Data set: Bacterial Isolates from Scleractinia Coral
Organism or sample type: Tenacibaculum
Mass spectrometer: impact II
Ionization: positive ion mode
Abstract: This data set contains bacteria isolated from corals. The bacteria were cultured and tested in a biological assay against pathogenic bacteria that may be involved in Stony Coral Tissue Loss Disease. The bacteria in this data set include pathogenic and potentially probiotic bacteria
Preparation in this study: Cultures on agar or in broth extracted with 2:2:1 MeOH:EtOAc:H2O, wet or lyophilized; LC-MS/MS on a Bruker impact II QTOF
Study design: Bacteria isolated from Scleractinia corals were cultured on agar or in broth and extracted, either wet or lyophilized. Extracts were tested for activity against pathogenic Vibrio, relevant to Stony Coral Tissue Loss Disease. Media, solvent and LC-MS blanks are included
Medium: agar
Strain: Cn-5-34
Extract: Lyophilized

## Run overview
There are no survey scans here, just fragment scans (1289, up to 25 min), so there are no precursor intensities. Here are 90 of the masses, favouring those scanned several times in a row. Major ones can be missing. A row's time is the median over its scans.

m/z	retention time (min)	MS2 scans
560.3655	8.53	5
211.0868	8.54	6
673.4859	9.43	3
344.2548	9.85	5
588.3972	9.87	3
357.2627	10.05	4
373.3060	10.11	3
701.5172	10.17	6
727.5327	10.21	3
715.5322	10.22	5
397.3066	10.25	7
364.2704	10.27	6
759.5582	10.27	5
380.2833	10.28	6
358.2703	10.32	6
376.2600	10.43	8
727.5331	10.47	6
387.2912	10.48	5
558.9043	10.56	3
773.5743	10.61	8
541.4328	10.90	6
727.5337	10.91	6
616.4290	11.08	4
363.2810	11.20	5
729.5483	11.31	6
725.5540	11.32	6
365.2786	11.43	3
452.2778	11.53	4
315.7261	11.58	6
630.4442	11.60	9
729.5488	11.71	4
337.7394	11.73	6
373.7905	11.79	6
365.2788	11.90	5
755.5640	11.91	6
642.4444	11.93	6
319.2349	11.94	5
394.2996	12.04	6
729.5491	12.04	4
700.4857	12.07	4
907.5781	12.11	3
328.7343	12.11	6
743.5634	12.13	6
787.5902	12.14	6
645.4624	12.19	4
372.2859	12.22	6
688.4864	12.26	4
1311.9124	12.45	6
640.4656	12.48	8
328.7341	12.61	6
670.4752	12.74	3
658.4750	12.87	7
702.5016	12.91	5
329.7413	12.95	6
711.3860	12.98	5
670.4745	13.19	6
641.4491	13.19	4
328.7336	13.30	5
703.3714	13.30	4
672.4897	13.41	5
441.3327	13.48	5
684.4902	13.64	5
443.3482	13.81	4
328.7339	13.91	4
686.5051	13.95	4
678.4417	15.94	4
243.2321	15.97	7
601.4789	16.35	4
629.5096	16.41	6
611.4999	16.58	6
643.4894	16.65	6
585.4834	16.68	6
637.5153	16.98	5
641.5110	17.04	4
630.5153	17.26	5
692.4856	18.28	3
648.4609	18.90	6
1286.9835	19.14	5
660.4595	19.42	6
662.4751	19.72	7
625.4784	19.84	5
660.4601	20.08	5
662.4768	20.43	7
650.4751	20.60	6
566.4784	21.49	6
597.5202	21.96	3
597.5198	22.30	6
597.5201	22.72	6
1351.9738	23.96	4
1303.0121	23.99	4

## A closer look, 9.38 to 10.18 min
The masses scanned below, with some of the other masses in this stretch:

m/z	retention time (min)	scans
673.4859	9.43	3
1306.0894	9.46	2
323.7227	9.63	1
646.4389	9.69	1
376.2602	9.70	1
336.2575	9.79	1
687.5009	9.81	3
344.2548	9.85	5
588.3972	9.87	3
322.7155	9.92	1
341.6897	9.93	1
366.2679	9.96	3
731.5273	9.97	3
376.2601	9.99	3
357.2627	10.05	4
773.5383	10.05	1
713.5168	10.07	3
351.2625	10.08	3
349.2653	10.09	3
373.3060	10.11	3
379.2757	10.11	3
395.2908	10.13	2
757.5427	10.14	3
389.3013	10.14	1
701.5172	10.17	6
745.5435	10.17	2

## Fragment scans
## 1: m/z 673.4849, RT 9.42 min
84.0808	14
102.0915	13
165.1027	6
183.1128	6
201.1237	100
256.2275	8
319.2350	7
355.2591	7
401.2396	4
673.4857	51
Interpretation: Fragments: 102.0915 C5H12NO+, 84.0808 C5H10N+. C33H65N6O8+; most likely C33H64N6O8 as [M+H]+. No structure assigned. (p = 0.93). Class: Fatty Acyls.
Structure candidates for C33H64N6O8 [M+H]+, most likely first:
  CCCCCCCCCC(=O)N(O)CCCCCNC(=O)CCC(=O)N(O)CCCCCNC(=O)CCC(=O)N(O)CCCCCN (in silico) 0.10
  CC(C)CCCCCCC(=O)N(O)CCCCCNC(=O)CCC(=O)N(O)CCCCCNC(=O)CCC(=O)N(O)CCCCCN (in silico) 0.09
  none of these 0.81

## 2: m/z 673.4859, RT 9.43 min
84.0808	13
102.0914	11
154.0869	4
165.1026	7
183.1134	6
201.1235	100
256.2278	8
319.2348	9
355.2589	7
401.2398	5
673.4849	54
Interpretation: Fragment formulas: 102.0914 C5H12NO+, 84.0808 C5H10N+. C33H65N6O8+; most likely C33H64N6O8 as [M+H]+. No structure assigned. (p = 0.93). Class: Fatty Acyls.
Structure candidates for C33H64N6O8 [M+H]+, most likely first:
  CCCCCCCCCC(=O)N(O)CCCCCNC(=O)CCC(=O)N(O)CCCCCNC(=O)CCC(=O)N(O)CCCCCN (in silico) 0.10
  CC(C)CCCCCCC(=O)N(O)CCCCCNC(=O)CCC(=O)N(O)CCCCCNC(=O)CCC(=O)N(O)CCCCCN (in silico) 0.09
  none of these 0.81

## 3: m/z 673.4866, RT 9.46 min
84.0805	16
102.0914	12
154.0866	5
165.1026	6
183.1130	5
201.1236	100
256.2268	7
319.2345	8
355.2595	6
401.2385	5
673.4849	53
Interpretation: Fragments: 319.2345 C14H31N4O4+, 256.2268 C15H30NO2+, 183.1130 C9H15N2O2+, 154.0866 C8H12NO2+, 102.0914 C5H12NO+, 84.0805 C5H10N+. C33H65N6O8+; most likely C33H64N6O8 as [M+H]+. No structure assigned. (p = 0.93). Class: Fatty Acyls.
Structure candidates for C33H64N6O8 [M+H]+, most likely first:
  CCCCCCCCCC(=O)N(O)CCCCCNC(=O)CCC(=O)N(O)CCCCCNC(=O)CCC(=O)N(O)CCCCCN (in silico) 0.10
  CC(C)CCCCCCC(=O)N(O)CCCCCNC(=O)CCC(=O)N(O)CCCCCNC(=O)CCC(=O)N(O)CCCCCN (in silico) 0.09
  none of these 0.81

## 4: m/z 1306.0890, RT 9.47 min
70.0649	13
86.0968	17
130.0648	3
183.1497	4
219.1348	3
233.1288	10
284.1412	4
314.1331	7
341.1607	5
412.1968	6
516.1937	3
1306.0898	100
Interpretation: Small ions: 130.0648 C9H8N+, 86.0968 C5H12N+, 70.0649 C4H8N+.

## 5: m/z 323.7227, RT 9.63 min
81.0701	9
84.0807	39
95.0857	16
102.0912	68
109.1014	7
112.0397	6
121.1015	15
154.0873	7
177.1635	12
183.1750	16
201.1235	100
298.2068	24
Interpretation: Small ions: 121.1015 C9H13+, 109.1014 C8H13+, 95.0857 C7H11+, 84.0807 C5H10N+, 81.0701 C6H9+.

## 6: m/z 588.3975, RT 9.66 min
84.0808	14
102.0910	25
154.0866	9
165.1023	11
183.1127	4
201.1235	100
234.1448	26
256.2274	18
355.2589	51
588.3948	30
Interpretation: Fragment formulas: 355.2589 C19H35N2O4+, 256.2274 C15H30NO2+, 234.1448 C9H20N3O4+, 154.0866 C8H12NO2+, 102.0910 C5H12NO+, 84.0808 C5H10N+. C28H54N5O8+; most likely C28H53N5O8 as [M+H]+. No structure assigned. (p = 0.97). Class: Fatty Acyls.
Structure candidates for C28H53N5O8 [M+H]+, most likely first:
  CCCCCCCCCC(=O)N(O)CCCCCNC(=O)CCC(=O)N(O)CCCCCNC(=O)CCC(=O)NO (in silico) 0.13
  CC(=O)N(O)CCCCCNC(=O)CCC(=O)N(O)CCCCCNC(=O)CCC(=O)N(O)CCCCCC(C)C 0.05
  CC(C)CCCCCCC(=O)N(O)CCCCCNC(=O)CCC(=O)N(O)CCCCCNC(=O)CCC(=O)NO (in silico) 0.04
  none of these 0.78

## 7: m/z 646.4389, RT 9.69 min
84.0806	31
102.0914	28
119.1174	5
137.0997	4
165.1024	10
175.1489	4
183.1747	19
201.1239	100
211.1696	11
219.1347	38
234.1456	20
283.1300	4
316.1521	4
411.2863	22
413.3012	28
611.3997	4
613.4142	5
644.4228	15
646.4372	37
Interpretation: Small ions: 119.1174 C5H15N2O+, 84.0806 C5H10N+.

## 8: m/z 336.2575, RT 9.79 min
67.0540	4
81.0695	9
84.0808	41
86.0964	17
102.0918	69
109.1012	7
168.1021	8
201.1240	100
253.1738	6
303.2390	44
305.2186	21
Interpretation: Small ions: 109.1012 C8H13+, 102.0918 C5H12NO+, 86.0964 C5H12N+, 84.0808 C5H10N+, 81.0695 C6H9+.

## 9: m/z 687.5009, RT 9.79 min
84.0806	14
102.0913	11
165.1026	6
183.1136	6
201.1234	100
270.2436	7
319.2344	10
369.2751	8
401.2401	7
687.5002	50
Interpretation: Fragments: 401.2401 C18H33N4O6+, 319.2344 C14H31N4O4+, 270.2436 C16H32NO2+, 183.1136 C9H15N2O2+, 102.0913 C5H12NO+, 84.0806 C5H10N+. C34H67N6O8+; most likely C34H66N6O8 as [M+H]+. No structure assigned. (p = 0.98). Class: Fatty Acyls.
Structure candidates for C34H66N6O8 [M+H]+, most likely first:
  CC(C)CCCCCCCC(=O)N(O)CCCCCNC(=O)CCC(=O)N(O)CCCCCNC(=O)CCC(=O)N(O)CCCCCN (in silico) 0.14
  CCCCCCCCCCC(=O)N(O)CCCCCNC(=O)CCC(=O)N(O)CCCCCNC(=O)CCC(=O)N(O)CCCCCN (in silico) 0.08
  none of these 0.78

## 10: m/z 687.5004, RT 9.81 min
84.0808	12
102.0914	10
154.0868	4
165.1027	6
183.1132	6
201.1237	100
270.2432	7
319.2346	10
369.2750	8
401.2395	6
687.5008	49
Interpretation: Assigned ions: 401.2395 C18H33N4O6+, 319.2346 C14H31N4O4+, 270.2432 C16H32NO2+, 183.1132 C9H15N2O2+, 102.0914 C5H12NO+, 84.0808 C5H10N+. C34H67N6O8+; most likely C34H66N6O8 as [M+H]+. No structure assigned. (p = 0.98). Class: Fatty Acyls.
Structure candidates for C34H66N6O8 [M+H]+, most likely first:
  CC(C)CCCCCCCC(=O)N(O)CCCCCNC(=O)CCC(=O)N(O)CCCCCNC(=O)CCC(=O)N(O)CCCCCN (in silico) 0.14
  CCCCCCCCCCC(=O)N(O)CCCCCNC(=O)CCC(=O)N(O)CCCCCNC(=O)CCC(=O)N(O)CCCCCN (in silico) 0.08
  none of these 0.78

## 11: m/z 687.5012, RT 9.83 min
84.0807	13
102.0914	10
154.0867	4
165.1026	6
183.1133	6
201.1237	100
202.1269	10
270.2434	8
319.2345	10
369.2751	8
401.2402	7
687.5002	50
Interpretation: Fragment formulas: 319.2345 C14H31N4O4+, 84.0807 C5H10N+. C34H67N6O8+; most likely C34H66N6O8 as [M+H]+. No structure assigned. (p = 0.97). Class: Fatty Acyls.
Structure candidates for C34H66N6O8 [M+H]+, most likely first:
  CC(C)CCCCCCCC(=O)N(O)CCCCCNC(=O)CCC(=O)N(O)CCCCCNC(=O)CCC(=O)N(O)CCCCCN (in silico) 0.14
  CCCCCCCCCCC(=O)N(O)CCCCCNC(=O)CCC(=O)N(O)CCCCCNC(=O)CCC(=O)N(O)CCCCCN (in silico) 0.08
  none of these 0.78

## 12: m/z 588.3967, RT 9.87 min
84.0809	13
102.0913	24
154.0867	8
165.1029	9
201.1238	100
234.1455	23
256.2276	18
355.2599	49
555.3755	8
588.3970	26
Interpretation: Peaks explained: 355.2599 C19H35N2O4+, 256.2276 C15H30NO2+, 234.1455 C9H20N3O4+, 102.0913 C5H12NO+. C28H54N5O8+; most likely C28H53N5O8 as [M+H]+. No structure assigned. (p = 0.97). Class: Fatty Acyls.
Structure candidates for C28H53N5O8 [M+H]+, most likely first:
  CCCCCCCCCC(=O)N(O)CCCCCNC(=O)CCC(=O)N(O)CCCCCNC(=O)CCC(=O)NO (in silico) 0.13
  CC(=O)N(O)CCCCCNC(=O)CCC(=O)N(O)CCCCCNC(=O)CCC(=O)N(O)CCCCCC(C)C 0.05
  CC(C)CCCCCCC(=O)N(O)CCCCCNC(=O)CCC(=O)N(O)CCCCCNC(=O)CCC(=O)NO (in silico) 0.04
  none of these 0.78

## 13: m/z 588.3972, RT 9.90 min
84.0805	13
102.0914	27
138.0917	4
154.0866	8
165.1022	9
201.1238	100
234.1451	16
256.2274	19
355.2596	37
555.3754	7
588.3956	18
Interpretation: Assigned ions: 355.2596 C19H35N2O4+, 256.2274 C15H30NO2+, 234.1451 C9H20N3O4+, 102.0914 C5H12NO+. C28H54N5O8+; most likely C28H53N5O8 as [M+H]+. No structure assigned. (p = 0.97). Class: Fatty Acyls.
Structure candidates for C28H53N5O8 [M+H]+, most likely first:
  CCCCCCCCCC(=O)N(O)CCCCCNC(=O)CCC(=O)N(O)CCCCCNC(=O)CCC(=O)NO (in silico) 0.13
  CC(=O)N(O)CCCCCNC(=O)CCC(=O)N(O)CCCCCNC(=O)CCC(=O)N(O)CCCCCC(C)C 0.05
  CC(C)CCCCCCC(=O)N(O)CCCCCNC(=O)CCC(=O)N(O)CCCCCNC(=O)CCC(=O)NO (in silico) 0.04
  none of these 0.78

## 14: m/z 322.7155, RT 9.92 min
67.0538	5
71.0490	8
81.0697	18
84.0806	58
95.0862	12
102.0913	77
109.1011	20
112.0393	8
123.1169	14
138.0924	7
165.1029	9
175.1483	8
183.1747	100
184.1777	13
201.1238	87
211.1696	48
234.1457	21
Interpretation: Small ions: 112.0393 C5H6NO2+, 109.1011 C8H13+, 95.0862 C7H11+, 84.0806 C5H10N+, 81.0697 C6H9+.

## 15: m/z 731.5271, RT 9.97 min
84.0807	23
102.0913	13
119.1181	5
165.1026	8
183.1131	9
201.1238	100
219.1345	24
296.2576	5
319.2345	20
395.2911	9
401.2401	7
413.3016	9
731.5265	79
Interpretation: Fragment formulas: 319.2345 C14H31N4O4+, 183.1131 C9H15N2O2+, 102.0913 C5H12NO+, 84.0807 C5H10N+. Best ion formula, uncertain: C36H71N6O9+. (p = 0.61)

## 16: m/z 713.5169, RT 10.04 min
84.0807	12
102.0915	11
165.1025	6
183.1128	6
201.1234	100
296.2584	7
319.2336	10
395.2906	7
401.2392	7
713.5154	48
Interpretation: Assigned product ions: 401.2392 C18H33N4O6+, 395.2906 C22H39N2O4+. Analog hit: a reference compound | CCCCCCCCCCCCCC(=O)N(O)CCCCCNC(=O)CCC(=O)N(O)CCCCCNC(=O)CCC(=O)N(O)CCCCCN | [M+H]+ | delta -16.0313 | -CH4. Ion C36H69N6O8+, neutral C36H68N6O8. The link is tentative.

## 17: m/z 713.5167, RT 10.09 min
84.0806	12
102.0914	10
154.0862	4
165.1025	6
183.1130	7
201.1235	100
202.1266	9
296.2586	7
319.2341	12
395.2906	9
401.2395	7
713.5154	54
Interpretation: Fragments: 395.2906 C22H39N2O4+, 319.2341 C14H31N4O4+, 102.0914 C5H12NO+, 84.0806 C5H10N+. Best ion formula, uncertain: C36H69N6O8+. (p = 0.58)

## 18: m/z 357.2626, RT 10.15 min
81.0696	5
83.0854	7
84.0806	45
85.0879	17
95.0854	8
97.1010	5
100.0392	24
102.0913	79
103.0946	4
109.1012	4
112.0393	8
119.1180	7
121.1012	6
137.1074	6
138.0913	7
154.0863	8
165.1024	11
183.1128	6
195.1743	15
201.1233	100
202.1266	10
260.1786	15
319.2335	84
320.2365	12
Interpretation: Small ions: 112.0393 C5H6NO2+, 100.0392 C4H6NO2+, 95.0854 C7H11+, 84.0806 C5H10N+, 83.0854 C6H11+.

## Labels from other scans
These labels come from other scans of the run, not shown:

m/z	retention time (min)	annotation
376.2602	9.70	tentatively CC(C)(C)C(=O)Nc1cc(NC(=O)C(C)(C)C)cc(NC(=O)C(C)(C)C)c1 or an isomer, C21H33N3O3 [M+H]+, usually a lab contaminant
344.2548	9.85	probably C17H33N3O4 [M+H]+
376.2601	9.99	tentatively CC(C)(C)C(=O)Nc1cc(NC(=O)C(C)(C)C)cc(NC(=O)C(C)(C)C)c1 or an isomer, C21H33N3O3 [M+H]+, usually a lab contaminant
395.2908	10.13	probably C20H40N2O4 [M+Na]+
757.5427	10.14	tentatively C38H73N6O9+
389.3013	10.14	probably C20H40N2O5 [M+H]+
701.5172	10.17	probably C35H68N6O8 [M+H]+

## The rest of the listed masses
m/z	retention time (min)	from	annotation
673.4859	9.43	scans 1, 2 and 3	probably C33H64N6O8 [M+H]+
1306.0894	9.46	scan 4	unassigned
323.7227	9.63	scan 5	unassigned
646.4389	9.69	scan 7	unassigned
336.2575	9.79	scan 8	unassigned
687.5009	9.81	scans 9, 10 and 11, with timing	probably [2M+H]+ of the molecule that gives 344.2548 (C17H33N3O4)
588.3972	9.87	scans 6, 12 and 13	probably C28H53N5O8 [M+H]+
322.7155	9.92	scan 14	unassigned
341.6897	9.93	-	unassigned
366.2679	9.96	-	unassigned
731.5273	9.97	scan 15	tentatively C36H71N6O9+
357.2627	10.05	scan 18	unassigned
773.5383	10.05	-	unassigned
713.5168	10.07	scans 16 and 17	probably C36H68N6O8 [M+H]+
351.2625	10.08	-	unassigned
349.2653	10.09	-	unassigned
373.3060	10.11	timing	probably [M+H]+ of the molecule that gives 395.2908 (C20H40N2O4)
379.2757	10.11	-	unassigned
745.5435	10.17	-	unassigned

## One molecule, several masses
- At 9.85 min, 2 masses probably come from one molecule, C17H33N3O4: 344.2548 [M+H]+ and 687.5009 [2M+H]+.
- At 10.13 min, 2 masses probably come from one molecule, C20H40N2O4: 395.2908 [M+Na]+ and 373.3060 [M+H]+.